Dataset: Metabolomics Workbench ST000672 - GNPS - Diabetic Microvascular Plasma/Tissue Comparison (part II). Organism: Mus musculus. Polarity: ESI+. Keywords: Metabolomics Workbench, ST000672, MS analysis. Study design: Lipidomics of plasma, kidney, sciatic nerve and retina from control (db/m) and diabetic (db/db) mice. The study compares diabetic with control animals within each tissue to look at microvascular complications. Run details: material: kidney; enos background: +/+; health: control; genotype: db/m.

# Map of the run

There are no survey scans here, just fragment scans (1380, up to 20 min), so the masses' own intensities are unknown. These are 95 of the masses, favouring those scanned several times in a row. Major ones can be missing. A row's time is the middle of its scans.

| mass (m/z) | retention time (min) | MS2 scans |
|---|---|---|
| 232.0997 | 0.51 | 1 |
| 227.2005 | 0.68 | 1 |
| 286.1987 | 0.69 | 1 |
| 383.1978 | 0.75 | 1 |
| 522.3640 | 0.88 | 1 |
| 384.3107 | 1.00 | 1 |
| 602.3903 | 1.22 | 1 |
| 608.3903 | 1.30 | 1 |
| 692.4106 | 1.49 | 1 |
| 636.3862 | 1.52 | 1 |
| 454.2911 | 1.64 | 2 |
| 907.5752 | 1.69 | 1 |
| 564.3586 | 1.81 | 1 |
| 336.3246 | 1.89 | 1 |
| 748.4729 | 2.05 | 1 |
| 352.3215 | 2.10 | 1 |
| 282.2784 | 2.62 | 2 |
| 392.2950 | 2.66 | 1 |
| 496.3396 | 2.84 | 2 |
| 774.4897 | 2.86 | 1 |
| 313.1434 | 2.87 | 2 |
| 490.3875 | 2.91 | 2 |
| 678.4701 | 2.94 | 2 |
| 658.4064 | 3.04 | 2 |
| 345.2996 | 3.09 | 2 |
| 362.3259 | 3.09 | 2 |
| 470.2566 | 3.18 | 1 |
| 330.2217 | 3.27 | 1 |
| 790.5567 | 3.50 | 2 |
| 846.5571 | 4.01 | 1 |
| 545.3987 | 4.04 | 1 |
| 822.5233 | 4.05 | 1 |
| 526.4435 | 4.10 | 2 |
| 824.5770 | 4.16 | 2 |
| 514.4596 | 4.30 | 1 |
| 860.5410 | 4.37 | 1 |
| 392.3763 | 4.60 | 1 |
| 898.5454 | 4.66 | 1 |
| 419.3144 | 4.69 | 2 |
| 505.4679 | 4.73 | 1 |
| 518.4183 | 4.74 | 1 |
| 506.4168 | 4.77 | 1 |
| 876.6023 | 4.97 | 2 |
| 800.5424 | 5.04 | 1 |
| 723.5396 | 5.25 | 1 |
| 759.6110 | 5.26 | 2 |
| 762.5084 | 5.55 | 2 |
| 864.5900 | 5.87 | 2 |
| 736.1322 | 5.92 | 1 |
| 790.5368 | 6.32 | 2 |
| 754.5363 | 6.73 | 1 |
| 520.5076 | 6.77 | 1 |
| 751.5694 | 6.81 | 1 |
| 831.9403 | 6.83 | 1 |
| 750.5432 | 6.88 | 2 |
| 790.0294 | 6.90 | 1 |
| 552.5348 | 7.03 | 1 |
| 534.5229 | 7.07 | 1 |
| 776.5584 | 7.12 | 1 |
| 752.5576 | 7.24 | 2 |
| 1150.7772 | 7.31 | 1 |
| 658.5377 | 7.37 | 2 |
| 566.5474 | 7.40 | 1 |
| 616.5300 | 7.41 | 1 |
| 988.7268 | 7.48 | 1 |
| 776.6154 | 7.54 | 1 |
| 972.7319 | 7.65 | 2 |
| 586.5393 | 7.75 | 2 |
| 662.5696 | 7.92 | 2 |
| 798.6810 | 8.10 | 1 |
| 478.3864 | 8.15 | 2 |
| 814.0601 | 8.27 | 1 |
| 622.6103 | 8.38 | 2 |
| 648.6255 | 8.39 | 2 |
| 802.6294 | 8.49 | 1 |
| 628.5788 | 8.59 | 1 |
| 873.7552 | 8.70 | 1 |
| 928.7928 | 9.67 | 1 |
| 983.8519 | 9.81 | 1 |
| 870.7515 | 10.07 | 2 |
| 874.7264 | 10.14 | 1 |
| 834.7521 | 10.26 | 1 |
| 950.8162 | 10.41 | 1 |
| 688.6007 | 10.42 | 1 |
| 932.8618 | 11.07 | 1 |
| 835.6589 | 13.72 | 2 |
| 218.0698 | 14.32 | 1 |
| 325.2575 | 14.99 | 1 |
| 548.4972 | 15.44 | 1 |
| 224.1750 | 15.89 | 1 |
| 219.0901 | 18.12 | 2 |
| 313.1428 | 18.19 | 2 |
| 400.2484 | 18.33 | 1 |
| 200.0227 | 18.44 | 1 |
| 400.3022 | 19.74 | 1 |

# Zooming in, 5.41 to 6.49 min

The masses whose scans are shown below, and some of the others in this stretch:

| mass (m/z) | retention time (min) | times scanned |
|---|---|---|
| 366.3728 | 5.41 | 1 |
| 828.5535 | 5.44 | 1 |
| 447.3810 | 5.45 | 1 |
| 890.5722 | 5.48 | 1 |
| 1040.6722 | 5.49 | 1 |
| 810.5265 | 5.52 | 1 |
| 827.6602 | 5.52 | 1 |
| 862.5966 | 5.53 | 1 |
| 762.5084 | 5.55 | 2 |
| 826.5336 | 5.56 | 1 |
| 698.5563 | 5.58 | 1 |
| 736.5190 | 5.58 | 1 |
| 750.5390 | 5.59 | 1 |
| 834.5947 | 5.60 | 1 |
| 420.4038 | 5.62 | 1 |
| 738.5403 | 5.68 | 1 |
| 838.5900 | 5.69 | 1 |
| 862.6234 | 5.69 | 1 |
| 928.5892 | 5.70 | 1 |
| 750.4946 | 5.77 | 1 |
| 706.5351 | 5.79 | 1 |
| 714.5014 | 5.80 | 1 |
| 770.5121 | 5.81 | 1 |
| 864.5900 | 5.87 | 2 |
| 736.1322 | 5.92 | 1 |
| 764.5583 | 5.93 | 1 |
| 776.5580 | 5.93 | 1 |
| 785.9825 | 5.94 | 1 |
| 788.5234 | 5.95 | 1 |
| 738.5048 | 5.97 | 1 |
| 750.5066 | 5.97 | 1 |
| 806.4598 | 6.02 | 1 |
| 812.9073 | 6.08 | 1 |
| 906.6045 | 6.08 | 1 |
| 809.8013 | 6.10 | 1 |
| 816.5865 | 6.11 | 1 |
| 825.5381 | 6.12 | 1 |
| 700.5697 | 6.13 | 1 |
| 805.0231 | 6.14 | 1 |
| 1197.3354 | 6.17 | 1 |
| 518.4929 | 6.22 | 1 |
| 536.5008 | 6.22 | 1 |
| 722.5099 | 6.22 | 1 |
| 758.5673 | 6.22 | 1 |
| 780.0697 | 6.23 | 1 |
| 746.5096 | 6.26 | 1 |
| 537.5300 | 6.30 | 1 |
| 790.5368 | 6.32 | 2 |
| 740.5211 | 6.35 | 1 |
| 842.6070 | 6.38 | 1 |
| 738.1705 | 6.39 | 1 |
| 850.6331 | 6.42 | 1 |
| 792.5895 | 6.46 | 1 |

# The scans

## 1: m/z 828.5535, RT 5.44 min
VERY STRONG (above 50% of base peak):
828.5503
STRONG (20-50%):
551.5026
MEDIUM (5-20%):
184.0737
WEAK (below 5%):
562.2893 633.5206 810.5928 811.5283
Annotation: Tentatively the lipid PC 40:9 (C48H78NO8P, [M+H]+). This ion alone may not settle the call.
Assigned peaks:
- 828.5503 C48H79NO8P+ precursor
- 811.5283 C48H76O8P+ (loss of NH3)
- 551.5026 C35H67O4+

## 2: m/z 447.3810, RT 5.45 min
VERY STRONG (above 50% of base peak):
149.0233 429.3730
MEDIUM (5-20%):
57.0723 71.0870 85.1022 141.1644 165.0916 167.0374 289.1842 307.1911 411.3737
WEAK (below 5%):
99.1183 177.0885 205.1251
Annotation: Best ion formula, uncertain: C29H51O3+. This ion alone may not settle the call.
Assigned peaks:
- 429.3730 C29H49O2+ (loss of H2O)
- 165.0916 C10H13O2+
- 141.1644 C10H21+
- 85.1022 C6H13+

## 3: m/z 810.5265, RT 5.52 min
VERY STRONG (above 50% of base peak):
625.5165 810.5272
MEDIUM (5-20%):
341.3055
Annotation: Ion formula C44H77NO10P+; adduct and structure open.

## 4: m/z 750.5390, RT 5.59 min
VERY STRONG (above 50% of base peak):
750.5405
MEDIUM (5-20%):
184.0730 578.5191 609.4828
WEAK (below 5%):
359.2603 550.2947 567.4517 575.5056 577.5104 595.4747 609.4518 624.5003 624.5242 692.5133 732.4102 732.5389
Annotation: Best ion formula, uncertain: C43H77NO7P+.
Assigned peaks:
- 750.5405 C43H77NO7P+ precursor
- 692.5133 C41H73O6P+•
- 595.4747 C39H63O4+
- 575.5056 C37H67O4+
- 567.4517 C34H64O4P+

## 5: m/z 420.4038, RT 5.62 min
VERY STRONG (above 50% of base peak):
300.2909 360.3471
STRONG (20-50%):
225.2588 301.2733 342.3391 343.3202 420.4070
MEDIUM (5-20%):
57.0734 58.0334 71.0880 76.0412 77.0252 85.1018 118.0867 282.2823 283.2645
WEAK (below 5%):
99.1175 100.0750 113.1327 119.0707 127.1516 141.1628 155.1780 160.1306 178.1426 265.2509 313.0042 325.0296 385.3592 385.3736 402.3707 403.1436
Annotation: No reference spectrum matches. No confident formula. By mass alone: 118.0867 C5H12NO2+, 85.1018 C6H13+.

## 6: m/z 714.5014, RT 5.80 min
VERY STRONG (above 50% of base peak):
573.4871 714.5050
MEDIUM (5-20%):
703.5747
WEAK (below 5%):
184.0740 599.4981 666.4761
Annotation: phosphatidylethanolamine; PE 34:3; C39H72NO8P; [M+H]+.
Assigned peaks:
- 714.5050 C39H73NO8P+ precursor
- 573.4871 C37H65O4+

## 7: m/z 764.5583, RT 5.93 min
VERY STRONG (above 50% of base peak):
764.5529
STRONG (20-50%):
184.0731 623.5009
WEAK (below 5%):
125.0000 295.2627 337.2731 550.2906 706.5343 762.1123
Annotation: [M+H]+ of PC O-36:6, C44H78NO7P (rule-based lipid annotation). Only the total of carbons and double bonds is known.
Assigned peaks:
- 764.5529 C44H79NO7P+ precursor
- 295.2627 C19H35O2+
- 125.0000 C2H6O4P+

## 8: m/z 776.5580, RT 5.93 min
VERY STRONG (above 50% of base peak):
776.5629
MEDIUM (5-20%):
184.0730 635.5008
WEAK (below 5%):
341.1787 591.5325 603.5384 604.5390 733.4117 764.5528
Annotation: Best ion formula, uncertain: C45H79NO7P+.
Assigned peaks:
- 776.5629 C45H79NO7P+ precursor
- 591.5325 C38H71O4+

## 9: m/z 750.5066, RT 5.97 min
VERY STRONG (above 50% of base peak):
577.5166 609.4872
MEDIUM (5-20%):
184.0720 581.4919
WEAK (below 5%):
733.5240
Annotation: Best ion formula, uncertain: C42H73NO8P+.

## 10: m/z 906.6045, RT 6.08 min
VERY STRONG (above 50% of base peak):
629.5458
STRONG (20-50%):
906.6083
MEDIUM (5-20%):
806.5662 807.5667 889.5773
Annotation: [M+NH4]+ of PI 38:3, C47H85O13P (rule-based lipid annotation).
Assigned peaks:
- 906.6083 C47H89NO13P+ precursor
- 889.5773 C47H86O13P+ (loss of NH3)

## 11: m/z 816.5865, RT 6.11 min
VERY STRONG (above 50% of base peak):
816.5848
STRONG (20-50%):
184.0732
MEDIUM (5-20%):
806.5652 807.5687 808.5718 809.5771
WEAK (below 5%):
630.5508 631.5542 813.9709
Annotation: ether phosphatidylcholine; PC O-40:8; C48H82NO7P; [M+H]+.

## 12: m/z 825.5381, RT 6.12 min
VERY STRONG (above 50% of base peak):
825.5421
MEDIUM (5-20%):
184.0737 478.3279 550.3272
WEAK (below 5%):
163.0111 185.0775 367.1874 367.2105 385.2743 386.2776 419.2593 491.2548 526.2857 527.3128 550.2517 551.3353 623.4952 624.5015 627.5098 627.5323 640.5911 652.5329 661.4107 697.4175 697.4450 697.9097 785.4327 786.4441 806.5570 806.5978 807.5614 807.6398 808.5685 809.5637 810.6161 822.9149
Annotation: Likely the lipid PS 38:6 (C44H74NO10P, [M+NH4]+).
Assigned peaks:
- 825.5421 C44H78N2O10P+ precursor
- 697.4450 C38H66O9P+
- 697.4175 C36H62N2O9P+
- 478.3279 C24H49NO6P+
- 385.2743 C25H37O3+
- 367.2105 C20H31O6+

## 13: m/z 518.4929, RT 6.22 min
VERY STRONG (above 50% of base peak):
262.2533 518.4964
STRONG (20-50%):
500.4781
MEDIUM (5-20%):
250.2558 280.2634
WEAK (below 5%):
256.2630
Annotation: Likely formula C34H65NO3 ([M+H-H2O]+, ion C34H64NO2+).
Assigned peaks:
- 518.4964 C34H64NO2+ precursor
- 280.2634 C18H34NO+
- 262.2533 C18H32N+
- 256.2630 C16H34NO+

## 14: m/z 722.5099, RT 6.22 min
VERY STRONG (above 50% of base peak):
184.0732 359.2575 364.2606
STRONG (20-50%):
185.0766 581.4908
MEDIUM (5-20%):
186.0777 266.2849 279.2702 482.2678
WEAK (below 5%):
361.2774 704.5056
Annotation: Ion formula C41H73NO7P+; adduct and structure open. Likely class: Glycerophospholipids.
Assigned peaks:
- 482.2678 C25H41NO6P+
- 364.2606 C18H39NO4P+
- 359.2575 C23H35O3+
- 279.2702 C19H35O+
- 266.2849 C18H36N+

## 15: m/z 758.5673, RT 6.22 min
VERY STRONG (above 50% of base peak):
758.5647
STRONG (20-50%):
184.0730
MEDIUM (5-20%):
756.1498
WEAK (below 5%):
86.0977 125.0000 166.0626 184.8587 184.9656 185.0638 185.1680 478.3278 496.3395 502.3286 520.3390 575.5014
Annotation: Fragments are those of a phosphatidylcholine. Mass fits PC 34:2, C42H80NO8P, as [M+H]+.
Assigned peaks:
- 758.5647 C42H81NO8P+ precursor
- 575.5014 C37H67O4+
- 502.3286 C26H49NO6P+
- 496.3395 C24H51NO7P+
- 125.0000 C2H6O4P+

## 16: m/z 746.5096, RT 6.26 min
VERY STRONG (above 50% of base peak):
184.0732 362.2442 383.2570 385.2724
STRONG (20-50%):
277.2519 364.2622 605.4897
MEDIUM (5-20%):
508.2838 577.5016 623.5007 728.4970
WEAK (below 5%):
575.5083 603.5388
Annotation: Best ion formula, uncertain: C43H73NO7P+. This ion alone may not settle the call.
Assigned peaks:
- 623.5007 C41H67O4+
- 508.2838 C27H43NO6P+
- 362.2442 C18H37NO4P+
- 277.2519 C19H33O+

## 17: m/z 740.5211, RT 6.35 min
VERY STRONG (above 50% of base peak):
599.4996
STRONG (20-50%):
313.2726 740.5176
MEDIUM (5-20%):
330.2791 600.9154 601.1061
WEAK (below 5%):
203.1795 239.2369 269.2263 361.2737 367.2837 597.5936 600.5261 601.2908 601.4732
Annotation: Fragments are those of a phosphatidylethanolamine. Mass fits PE 36:4, C41H74NO8P, as [M+H]+.
Assigned peaks:
- 740.5176 C41H75NO8P+ precursor
- 601.4732 C38H66O3P+
- 330.2791 C22H36NO+
- 313.2726 C19H37O3+
- 203.1795 C15H23+

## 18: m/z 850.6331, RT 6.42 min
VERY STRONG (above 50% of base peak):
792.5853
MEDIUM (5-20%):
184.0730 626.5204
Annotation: Best ion formula, uncertain: C47H90NNaO8P+. This ion alone may not settle the call.
Assigned peaks:
- 792.5853 C44H84NNaO7P+ (loss of C3H6O)

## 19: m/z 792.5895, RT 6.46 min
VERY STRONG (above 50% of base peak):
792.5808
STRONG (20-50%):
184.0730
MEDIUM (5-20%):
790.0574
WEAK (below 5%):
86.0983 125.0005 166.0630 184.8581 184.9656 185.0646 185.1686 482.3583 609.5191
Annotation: Lipid: PC O-38:6 (C46H82NO7P, [M+H]+).
Assigned peaks:
- 482.3583 C24H53NO6P+
- 125.0005 C2H6O4P+

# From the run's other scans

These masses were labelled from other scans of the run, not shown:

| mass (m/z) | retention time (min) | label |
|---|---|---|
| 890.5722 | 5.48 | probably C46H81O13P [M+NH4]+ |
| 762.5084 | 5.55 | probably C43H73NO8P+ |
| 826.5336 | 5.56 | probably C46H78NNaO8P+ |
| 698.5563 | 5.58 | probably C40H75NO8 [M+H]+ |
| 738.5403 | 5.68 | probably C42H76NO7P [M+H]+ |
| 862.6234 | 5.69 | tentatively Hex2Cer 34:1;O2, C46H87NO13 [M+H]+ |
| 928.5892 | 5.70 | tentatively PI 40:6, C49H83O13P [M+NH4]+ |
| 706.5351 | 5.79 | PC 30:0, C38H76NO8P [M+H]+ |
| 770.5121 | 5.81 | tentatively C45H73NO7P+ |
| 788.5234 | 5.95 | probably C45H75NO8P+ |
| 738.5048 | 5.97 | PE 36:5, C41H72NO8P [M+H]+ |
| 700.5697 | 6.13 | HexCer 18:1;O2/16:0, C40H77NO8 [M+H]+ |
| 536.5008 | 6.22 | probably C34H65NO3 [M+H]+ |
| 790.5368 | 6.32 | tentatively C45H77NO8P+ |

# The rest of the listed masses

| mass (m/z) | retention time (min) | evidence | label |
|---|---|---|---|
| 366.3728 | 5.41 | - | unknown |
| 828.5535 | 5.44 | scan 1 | tentatively PC 40:9, C48H78NO8P [M+H]+ |
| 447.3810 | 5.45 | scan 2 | tentatively C29H51O3+ |
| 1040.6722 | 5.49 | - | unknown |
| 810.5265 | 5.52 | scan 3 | probably C44H77NO10P+ |
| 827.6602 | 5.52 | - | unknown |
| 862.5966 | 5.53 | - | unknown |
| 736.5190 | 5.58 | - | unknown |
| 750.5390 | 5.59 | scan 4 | tentatively C43H77NO7P+ |
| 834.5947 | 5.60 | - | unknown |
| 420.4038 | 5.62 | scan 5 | unknown |
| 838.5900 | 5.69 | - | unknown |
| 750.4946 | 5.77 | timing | probably [M+2Na-H]+ of the molecule that gives 706.5351 (PC 30:0) |
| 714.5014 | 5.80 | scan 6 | PE 34:3, C39H72NO8P [M+H]+ |
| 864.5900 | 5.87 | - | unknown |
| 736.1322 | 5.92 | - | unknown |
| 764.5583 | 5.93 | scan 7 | PC O-36:6, C44H78NO7P [M+H]+ |
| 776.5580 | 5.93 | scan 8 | tentatively C45H79NO7P+ |
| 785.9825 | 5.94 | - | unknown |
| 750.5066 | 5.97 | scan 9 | tentatively C42H73NO8P+ |
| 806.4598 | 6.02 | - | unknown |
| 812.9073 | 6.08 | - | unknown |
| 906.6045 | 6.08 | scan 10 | PI 38:3, C47H85O13P [M+NH4]+ |
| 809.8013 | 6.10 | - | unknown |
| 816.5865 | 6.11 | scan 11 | PC O-40:8, C48H82NO7P [M+H]+ |
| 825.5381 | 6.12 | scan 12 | likely PS 38:6, C44H74NO10P [M+NH4]+ |
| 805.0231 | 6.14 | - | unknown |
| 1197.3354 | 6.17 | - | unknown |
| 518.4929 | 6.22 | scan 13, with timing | probably [M+H-H2O]+ of the molecule that gives 536.5008 (C34H65NO3) |
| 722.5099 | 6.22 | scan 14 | C41H73NO7P+ |
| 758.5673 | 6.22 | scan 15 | PC 34:2, C42H80NO8P [M+H]+ |
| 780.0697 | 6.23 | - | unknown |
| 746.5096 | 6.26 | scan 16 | tentatively C43H73NO7P+ |
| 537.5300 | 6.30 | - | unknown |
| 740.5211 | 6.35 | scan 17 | PE 36:4, C41H74NO8P [M+H]+ |
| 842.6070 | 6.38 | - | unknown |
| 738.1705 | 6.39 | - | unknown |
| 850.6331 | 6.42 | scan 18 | tentatively C47H90NNaO8P+ |
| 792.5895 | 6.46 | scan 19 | PC O-38:6, C46H82NO7P [M+H]+ |

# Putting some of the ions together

- At 5.79 min, 2 masses probably come from one molecule, PC 30:0 (C38H76NO8P): 706.5351 [M+H]+ and 750.4946 [M+2Na-H]+.
- At 6.22 min, 2 masses probably come from one molecule, C34H65NO3: 536.5008 [M+H]+ and 518.4929 [M+H-H2O]+.